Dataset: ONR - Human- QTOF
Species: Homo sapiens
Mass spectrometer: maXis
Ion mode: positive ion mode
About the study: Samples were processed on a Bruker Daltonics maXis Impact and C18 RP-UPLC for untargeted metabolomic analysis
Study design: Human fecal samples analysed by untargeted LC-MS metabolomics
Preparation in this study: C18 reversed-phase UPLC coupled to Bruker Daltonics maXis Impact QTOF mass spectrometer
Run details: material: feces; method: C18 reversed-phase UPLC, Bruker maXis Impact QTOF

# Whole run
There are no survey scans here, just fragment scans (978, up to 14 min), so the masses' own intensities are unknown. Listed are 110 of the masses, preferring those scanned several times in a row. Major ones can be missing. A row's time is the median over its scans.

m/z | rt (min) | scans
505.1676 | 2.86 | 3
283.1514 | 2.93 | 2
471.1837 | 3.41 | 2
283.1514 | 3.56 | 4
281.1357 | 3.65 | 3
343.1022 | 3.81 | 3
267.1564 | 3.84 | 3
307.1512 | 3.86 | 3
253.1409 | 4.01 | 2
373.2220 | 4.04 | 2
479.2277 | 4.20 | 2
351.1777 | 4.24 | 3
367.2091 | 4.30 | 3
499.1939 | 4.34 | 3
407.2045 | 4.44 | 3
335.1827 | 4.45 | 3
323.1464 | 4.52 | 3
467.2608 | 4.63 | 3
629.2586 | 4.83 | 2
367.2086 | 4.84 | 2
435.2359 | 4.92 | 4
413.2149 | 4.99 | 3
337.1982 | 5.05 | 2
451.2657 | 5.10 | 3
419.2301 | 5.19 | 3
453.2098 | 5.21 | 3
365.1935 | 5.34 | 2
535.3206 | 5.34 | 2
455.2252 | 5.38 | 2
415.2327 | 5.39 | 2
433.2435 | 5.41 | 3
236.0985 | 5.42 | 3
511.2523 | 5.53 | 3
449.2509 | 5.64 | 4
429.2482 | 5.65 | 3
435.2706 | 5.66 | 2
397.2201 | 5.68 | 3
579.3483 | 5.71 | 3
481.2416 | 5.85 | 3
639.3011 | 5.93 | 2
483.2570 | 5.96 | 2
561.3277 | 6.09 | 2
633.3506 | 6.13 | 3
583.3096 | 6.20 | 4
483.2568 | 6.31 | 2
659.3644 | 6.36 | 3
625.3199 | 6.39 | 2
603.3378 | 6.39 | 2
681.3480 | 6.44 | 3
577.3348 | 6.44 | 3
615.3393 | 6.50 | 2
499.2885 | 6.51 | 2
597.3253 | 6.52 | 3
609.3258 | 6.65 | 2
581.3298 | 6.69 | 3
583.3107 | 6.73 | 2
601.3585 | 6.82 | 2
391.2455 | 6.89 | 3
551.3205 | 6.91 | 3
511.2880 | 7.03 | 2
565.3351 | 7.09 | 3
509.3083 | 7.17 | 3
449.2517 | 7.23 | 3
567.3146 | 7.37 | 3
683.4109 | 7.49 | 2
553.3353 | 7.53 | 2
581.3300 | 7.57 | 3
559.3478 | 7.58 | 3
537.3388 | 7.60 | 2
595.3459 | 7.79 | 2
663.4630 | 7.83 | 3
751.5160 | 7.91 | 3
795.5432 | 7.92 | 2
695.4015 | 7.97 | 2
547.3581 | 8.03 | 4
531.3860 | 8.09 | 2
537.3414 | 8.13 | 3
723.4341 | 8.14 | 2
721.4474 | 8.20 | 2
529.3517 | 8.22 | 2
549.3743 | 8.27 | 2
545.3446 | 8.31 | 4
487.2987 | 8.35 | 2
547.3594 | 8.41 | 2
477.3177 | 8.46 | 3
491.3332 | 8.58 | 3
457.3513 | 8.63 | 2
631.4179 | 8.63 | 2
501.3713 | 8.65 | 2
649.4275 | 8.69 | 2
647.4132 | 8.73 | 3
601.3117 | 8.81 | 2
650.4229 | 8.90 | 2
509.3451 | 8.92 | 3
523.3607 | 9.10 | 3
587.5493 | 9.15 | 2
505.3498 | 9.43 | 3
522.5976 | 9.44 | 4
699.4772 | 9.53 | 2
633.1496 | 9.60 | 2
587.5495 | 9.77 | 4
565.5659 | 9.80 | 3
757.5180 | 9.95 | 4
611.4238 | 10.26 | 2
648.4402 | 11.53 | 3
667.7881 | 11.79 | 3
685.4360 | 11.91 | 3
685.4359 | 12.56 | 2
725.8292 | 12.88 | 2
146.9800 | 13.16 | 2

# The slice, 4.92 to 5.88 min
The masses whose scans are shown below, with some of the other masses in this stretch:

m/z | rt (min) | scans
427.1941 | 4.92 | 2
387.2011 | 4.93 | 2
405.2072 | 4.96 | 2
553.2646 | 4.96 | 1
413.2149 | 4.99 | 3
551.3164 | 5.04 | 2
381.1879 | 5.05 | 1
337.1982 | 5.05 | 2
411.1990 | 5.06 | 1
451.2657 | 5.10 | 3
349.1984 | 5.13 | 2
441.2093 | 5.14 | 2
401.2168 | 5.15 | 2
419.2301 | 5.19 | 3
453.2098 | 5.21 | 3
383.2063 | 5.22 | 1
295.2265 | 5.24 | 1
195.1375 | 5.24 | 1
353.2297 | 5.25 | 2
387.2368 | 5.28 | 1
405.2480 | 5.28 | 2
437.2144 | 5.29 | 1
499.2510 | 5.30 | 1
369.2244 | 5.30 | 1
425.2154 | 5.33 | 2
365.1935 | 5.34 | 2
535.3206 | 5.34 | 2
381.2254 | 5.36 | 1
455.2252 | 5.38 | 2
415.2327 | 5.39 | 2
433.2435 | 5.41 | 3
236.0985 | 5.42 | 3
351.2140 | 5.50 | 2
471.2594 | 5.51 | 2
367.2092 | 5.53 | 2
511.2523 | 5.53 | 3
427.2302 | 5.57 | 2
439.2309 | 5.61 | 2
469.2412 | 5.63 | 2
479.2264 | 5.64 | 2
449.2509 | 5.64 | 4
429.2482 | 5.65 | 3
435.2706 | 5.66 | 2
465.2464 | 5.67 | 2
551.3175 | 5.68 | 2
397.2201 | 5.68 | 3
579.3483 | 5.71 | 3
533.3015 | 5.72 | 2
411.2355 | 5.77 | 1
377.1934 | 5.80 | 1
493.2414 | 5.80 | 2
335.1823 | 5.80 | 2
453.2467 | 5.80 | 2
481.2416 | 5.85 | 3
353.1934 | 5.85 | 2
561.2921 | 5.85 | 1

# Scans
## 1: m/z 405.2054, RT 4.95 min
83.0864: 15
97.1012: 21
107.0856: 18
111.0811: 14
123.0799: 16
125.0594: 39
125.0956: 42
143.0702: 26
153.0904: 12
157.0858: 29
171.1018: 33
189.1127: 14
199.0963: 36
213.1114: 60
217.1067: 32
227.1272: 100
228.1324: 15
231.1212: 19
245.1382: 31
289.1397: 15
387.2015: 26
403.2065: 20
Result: By mass alone: 111.0811 C7H11O+, 107.0856 C8H11+, 97.1012 C7H13+, 83.0864 C6H11+.

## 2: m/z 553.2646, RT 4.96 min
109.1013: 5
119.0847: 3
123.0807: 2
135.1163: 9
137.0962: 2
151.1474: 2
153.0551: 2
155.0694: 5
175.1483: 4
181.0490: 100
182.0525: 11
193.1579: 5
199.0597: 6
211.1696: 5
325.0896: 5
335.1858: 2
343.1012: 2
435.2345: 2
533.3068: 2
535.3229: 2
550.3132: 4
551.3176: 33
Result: C28H41O11+; most likely C28H40O11 as [M+H]+. No structure assigned.
Assigned peaks: m/z 109.1013 C8H13+ | m/z 135.1163 C10H15+ | m/z 155.0694 C8H11O3+ | m/z 175.1483 C13H19+ | m/z 181.0490 C9H9O4+ | m/z 193.1579 C13H21O+ | m/z 199.0597 C9H11O5+ | m/z 211.1696 C13H23O2+ | m/z 325.0896 C15H17O8+
Chance of each structure for C28H40O11 [M+H]+: COc1cc(C(=O)OCC2OC(OC(C)CCC3C(C)=CC(=O)CC3(C)C)C(O)C(O)C2O)cc(OC)c1O (in silico): 0.13 | not listed: 0.87

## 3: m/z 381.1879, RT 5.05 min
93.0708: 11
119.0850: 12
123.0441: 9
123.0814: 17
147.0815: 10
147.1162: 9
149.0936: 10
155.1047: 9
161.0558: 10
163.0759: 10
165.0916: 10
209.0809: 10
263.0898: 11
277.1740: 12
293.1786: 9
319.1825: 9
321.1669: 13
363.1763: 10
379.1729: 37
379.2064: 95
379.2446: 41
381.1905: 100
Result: Best ion formula, uncertain: C18H30NaO7+. The call may need more than this one scan.

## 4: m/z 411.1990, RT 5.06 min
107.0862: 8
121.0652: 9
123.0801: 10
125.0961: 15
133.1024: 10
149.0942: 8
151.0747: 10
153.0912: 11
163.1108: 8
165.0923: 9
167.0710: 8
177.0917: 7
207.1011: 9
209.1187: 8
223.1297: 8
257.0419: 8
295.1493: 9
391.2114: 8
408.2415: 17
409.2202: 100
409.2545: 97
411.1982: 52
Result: By mass alone: 165.0923 C10H13O2+, 133.1024 C10H13+, 107.0862 C8H11+.

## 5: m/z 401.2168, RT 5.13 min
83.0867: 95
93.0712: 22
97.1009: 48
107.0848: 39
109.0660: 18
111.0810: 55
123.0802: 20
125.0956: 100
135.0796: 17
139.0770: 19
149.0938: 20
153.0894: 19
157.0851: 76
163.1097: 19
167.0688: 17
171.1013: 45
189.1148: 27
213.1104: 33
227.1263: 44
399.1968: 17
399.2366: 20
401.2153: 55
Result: The ion is C20H33O8+.
Assigned peaks: m/z 83.0867 C6H11+ | m/z 97.1009 C7H13+ | m/z 107.0848 C8H11+ | m/z 109.0660 C7H9O+ | m/z 111.0810 C7H11O+ | m/z 123.0802 C8H11O+ | m/z 135.0796 C9H11O+ | m/z 157.0851 C8H13O3+ | m/z 171.1013 C9H15O3+ | m/z 213.1104 C11H17O4+ | m/z 227.1263 C12H19O4+ | m/z 401.2153 C20H33O8+ (precursor)

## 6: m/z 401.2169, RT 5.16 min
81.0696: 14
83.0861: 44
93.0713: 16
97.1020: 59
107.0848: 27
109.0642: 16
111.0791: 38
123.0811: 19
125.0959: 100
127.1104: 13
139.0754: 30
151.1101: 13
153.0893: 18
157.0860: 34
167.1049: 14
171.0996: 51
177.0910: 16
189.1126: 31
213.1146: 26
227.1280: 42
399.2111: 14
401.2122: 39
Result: The ion is C20H33O8+.
Assigned peaks: m/z 81.0696 C6H9+ | m/z 83.0861 C6H11+ | m/z 97.1020 C7H13+ | m/z 107.0848 C8H11+ | m/z 109.0642 C7H9O+ | m/z 123.0811 C8H11O+ | m/z 139.0754 C8H11O2+ | m/z 157.0860 C8H13O3+ | m/z 177.0910 C11H13O2+ | m/z 189.1126 C9H17O4+ | m/z 227.1280 C12H19O4+ | m/z 401.2122 C20H33O8+ (precursor)

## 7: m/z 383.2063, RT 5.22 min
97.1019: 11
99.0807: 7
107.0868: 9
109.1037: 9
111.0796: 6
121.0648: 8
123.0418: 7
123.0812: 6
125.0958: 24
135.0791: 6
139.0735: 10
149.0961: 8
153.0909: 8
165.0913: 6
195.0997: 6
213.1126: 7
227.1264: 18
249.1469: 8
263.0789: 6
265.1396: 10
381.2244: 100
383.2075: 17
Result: Best ion formula, uncertain: C20H31O7+. Another ion of the same compound would help confirm this.

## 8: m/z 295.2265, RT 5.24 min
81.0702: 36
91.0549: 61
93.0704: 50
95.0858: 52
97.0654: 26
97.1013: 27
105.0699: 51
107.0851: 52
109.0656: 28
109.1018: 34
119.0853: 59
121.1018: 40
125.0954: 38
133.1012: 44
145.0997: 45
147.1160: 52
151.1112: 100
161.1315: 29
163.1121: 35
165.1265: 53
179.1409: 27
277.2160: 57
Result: The ion is C18H31O3+.
Assigned peaks: m/z 81.0702 C6H9+ | m/z 91.0549 C7H7+ | m/z 93.0704 C7H9+ | m/z 95.0858 C7H11+ | m/z 97.0654 C6H9O+ | m/z 97.1013 C7H13+ | m/z 105.0699 C8H9+ | m/z 107.0851 C8H11+ | m/z 109.0656 C7H9O+ | m/z 109.1018 C8H13+ | m/z 119.0853 C9H11+ | m/z 121.1018 C9H13+ | m/z 133.1012 C10H13+ | m/z 147.1160 C11H15+ | m/z 151.1112 C10H15O+ | m/z 161.1315 C12H17+ | m/z 163.1121 C11H15O+ | m/z 165.1265 C11H17O+ | m/z 277.2160 C18H29O2+

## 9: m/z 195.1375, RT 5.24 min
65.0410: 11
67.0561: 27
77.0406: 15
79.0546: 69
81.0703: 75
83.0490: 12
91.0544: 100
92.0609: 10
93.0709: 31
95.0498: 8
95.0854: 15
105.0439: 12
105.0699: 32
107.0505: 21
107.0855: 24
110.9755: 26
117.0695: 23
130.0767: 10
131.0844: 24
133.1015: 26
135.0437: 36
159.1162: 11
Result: The ion is C12H19O2+.
Assigned peaks: m/z 79.0546 C6H7+ | m/z 81.0703 C6H9+ | m/z 83.0490 C5H7O+ | m/z 91.0544 C7H7+ | m/z 93.0709 C7H9+ | m/z 95.0498 C6H7O+ | m/z 95.0854 C7H11+ | m/z 105.0699 C8H9+ | m/z 107.0855 C8H11+ | m/z 117.0695 C9H9+ | m/z 131.0844 C10H11+ | m/z 133.1015 C10H13+ | m/z 159.1162 C12H15+

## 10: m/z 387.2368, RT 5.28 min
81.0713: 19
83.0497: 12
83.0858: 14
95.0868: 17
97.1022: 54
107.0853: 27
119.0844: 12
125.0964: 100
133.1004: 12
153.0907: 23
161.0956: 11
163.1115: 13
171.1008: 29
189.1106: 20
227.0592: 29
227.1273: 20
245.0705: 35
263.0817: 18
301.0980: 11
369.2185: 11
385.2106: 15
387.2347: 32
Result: The ion is C20H35O7+.
Assigned peaks: m/z 83.0497 C5H7O+ | m/z 83.0858 C6H11+ | m/z 95.0868 C7H11+ | m/z 97.1022 C7H13+ | m/z 107.0853 C8H11+ | m/z 119.0844 C9H11+ | m/z 133.1004 C10H13+ | m/z 153.0907 C9H13O2+ | m/z 161.0956 C11H13O+ | m/z 163.1115 C11H15O+ | m/z 171.1008 C9H15O3+ | m/z 189.1106 C9H17O4+ | m/z 227.1273 C12H19O4+ | m/z 387.2347 C20H35O7+ (precursor)

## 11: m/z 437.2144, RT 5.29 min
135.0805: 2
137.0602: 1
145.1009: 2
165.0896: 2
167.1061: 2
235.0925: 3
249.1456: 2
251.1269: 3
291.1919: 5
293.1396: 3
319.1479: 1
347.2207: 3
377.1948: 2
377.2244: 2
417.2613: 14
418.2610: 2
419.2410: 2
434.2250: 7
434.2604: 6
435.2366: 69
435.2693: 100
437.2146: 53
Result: The ion is C21H34NaO8+. Another ion of the same compound would help confirm this. Some main peaks are unassigned, so the spectrum may be mixed.

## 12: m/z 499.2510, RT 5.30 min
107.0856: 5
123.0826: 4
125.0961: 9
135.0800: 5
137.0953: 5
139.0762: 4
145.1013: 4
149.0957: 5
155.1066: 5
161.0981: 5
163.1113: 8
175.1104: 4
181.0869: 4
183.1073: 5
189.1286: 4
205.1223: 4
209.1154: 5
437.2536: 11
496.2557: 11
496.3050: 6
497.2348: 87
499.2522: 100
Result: By mass alone: 145.1013 C11H13+, 107.0856 C8H11+.

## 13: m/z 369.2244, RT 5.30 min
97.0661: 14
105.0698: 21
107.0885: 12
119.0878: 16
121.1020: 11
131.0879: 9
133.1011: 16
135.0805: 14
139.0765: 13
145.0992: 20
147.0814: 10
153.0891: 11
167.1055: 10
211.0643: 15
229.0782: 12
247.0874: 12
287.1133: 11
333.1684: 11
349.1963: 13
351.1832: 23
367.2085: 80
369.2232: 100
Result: By mass alone: 139.0765 C8H11O2+, 133.1011 C10H13+, 121.1020 C9H13+, 105.0698 C8H9+. Tentative formulas, best first: C18H34NaO6+ 0.08.

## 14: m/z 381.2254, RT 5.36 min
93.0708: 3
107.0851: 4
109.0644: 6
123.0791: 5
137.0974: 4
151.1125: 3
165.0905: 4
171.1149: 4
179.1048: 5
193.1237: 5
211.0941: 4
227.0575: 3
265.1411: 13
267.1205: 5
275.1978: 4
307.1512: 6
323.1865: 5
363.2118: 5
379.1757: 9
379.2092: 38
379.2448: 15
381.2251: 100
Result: By mass alone: 151.1125 C10H15O+, 137.0974 C9H13O+, 107.0851 C8H11+, 93.0708 C7H9+.

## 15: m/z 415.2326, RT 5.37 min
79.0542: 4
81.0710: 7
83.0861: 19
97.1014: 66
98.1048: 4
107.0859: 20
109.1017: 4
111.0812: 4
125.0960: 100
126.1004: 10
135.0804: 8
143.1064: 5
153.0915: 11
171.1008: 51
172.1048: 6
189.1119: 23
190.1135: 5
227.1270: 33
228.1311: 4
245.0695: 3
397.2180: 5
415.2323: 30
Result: The ion is C21H35O8+.
Assigned peaks: m/z 79.0542 C6H7+ | m/z 81.0710 C6H9+ | m/z 83.0861 C6H11+ | m/z 97.1014 C7H13+ | m/z 107.0859 C8H11+ | m/z 109.1017 C8H13+ | m/z 111.0812 C7H11O+ | m/z 135.0804 C9H11O+ | m/z 143.1064 C8H15O2+ | m/z 153.0915 C9H13O2+ | m/z 171.1008 C9H15O3+ | m/z 189.1119 C9H17O4+ | m/z 227.1270 C12H19O4+ | m/z 415.2323 C21H35O8+ (precursor)

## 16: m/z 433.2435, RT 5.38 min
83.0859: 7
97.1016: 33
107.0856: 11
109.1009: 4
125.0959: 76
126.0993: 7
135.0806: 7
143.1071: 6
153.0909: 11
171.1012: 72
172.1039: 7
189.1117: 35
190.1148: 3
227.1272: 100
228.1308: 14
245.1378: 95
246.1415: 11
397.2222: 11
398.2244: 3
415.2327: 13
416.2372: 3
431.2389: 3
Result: Best ion formula, uncertain: C21H37O9+.
Assigned peaks: m/z 83.0859 C6H11+ | m/z 97.1016 C7H13+ | m/z 107.0856 C8H11+ | m/z 135.0806 C9H11O+ | m/z 143.1071 C8H15O2+ | m/z 153.0909 C9H13O2+ | m/z 171.1012 C9H15O3+ | m/z 189.1117 C9H17O4+ | m/z 227.1272 C12H19O4+ | m/z 245.1378 C12H21O5+ | m/z 397.2222 C21H33O7+ | m/z 415.2327 C21H35O8+

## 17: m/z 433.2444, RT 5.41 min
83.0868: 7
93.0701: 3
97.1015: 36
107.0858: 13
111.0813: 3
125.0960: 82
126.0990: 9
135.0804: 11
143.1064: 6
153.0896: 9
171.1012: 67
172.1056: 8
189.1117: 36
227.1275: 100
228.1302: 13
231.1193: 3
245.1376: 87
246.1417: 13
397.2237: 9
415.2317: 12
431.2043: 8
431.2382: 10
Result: Best ion formula, uncertain: C21H37O9+.
Assigned peaks: m/z 83.0868 C6H11+ | m/z 97.1015 C7H13+ | m/z 107.0858 C8H11+ | m/z 135.0804 C9H11O+ | m/z 143.1064 C8H15O2+ | m/z 171.1012 C9H15O3+ | m/z 189.1117 C9H17O4+ | m/z 227.1275 C12H19O4+ | m/z 245.1376 C12H21O5+ | m/z 397.2237 C21H33O7+ | m/z 415.2317 C21H35O8+

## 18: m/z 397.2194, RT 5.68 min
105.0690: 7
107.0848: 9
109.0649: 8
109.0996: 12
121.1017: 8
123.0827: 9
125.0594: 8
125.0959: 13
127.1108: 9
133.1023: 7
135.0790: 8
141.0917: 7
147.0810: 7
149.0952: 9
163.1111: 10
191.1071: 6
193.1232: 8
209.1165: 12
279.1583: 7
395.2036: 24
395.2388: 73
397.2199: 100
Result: Best ion formula, uncertain: C19H34NaO7+. The call may need more than this one scan.
Assigned peaks: m/z 105.0690 C8H9+ | m/z 107.0848 C8H11+ | m/z 109.0649 C7H9O+ | m/z 121.1017 C9H13+ | m/z 125.0594 C7H9O2+ | m/z 127.1108 C8H15O+ | m/z 133.1023 C10H13+ | m/z 135.0790 C7H12NaO+ | m/z 141.0917 C8H13O2+ | m/z 147.0810 C10H11O+ | m/z 149.0952 C10H13O+ | m/z 163.1111 C11H15O+ | m/z 191.1071 C12H15O2+ | m/z 193.1232 C12H17O2+ | m/z 209.1165 C12H17O3+ | m/z 397.2199 C19H34NaO7+ (precursor)

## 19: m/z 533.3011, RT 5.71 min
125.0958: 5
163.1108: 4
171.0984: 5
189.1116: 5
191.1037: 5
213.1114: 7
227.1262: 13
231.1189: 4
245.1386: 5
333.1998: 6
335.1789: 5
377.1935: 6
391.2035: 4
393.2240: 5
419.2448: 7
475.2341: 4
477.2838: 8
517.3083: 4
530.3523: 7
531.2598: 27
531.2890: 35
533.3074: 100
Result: Unknown.

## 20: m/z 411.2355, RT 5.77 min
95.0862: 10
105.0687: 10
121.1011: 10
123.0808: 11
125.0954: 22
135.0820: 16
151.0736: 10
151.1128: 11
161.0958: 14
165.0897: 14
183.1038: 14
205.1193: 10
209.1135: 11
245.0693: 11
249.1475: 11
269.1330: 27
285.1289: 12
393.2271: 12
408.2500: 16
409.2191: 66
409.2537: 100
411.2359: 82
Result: By mass alone: 151.1128 C10H15O+, 121.1011 C9H13+, 95.0862 C7H11+.

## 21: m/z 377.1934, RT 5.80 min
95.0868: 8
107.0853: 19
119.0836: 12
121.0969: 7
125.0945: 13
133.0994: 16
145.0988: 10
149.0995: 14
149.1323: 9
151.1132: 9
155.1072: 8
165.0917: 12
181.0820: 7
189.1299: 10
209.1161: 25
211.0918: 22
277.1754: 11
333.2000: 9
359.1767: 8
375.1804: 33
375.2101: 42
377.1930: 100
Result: By mass alone: 149.1323 C11H17+, 107.0853 C8H11+.

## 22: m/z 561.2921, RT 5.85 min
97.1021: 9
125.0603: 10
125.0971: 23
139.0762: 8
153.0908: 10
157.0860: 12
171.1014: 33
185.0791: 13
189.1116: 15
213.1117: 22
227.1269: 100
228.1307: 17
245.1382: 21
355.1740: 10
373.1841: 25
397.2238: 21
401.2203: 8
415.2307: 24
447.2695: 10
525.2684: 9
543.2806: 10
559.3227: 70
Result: Mass differences fit H2O to 543.2806, C6H10O4 to 415.2307. By mass alone: 97.1021 C7H13+.

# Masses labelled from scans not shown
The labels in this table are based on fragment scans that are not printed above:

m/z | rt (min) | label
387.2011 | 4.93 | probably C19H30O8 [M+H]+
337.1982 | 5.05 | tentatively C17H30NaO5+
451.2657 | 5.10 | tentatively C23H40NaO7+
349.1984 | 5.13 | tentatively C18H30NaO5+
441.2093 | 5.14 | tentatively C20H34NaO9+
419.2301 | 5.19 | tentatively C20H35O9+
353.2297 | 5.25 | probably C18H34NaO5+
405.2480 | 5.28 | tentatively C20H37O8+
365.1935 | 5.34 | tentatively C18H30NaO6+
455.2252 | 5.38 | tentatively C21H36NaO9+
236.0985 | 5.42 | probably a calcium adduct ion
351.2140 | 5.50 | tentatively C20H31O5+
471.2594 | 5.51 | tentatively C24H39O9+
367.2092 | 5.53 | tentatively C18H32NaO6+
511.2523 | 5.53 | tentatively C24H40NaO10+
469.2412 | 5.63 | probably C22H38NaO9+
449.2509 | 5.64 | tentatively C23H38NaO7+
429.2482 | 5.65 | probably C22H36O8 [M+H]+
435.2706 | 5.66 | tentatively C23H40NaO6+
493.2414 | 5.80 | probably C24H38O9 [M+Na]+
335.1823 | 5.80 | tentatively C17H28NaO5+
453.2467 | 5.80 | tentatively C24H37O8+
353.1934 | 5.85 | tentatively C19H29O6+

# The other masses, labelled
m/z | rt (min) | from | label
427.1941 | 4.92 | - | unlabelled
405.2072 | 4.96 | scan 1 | unlabelled
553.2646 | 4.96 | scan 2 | probably C28H40O11 [M+H]+
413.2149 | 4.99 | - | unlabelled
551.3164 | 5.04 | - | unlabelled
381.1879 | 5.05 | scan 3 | tentatively C18H30NaO7+
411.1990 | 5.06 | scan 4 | unlabelled
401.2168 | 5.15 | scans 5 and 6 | C20H33O8+
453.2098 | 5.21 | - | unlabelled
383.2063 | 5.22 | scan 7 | tentatively C20H31O7+
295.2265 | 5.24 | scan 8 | C18H31O3+
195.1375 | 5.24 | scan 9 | C12H19O2+
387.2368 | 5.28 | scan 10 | C20H35O7+
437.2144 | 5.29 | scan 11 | probably C21H34NaO8+ (the spectrum may be mixed)
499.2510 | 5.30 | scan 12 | unlabelled
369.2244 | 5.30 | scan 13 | unlabelled
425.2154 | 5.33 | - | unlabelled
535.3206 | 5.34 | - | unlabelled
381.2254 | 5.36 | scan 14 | unlabelled
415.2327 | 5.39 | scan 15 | C21H35O8+
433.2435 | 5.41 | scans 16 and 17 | tentatively C21H37O9+
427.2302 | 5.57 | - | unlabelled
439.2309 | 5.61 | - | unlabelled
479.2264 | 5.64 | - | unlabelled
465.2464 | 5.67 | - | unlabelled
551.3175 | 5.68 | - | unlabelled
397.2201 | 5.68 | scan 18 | tentatively C19H34NaO7+
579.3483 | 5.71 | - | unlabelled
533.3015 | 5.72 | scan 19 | unlabelled
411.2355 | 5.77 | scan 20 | unlabelled
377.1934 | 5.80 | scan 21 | unlabelled
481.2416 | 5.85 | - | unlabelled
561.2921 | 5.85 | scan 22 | unlabelled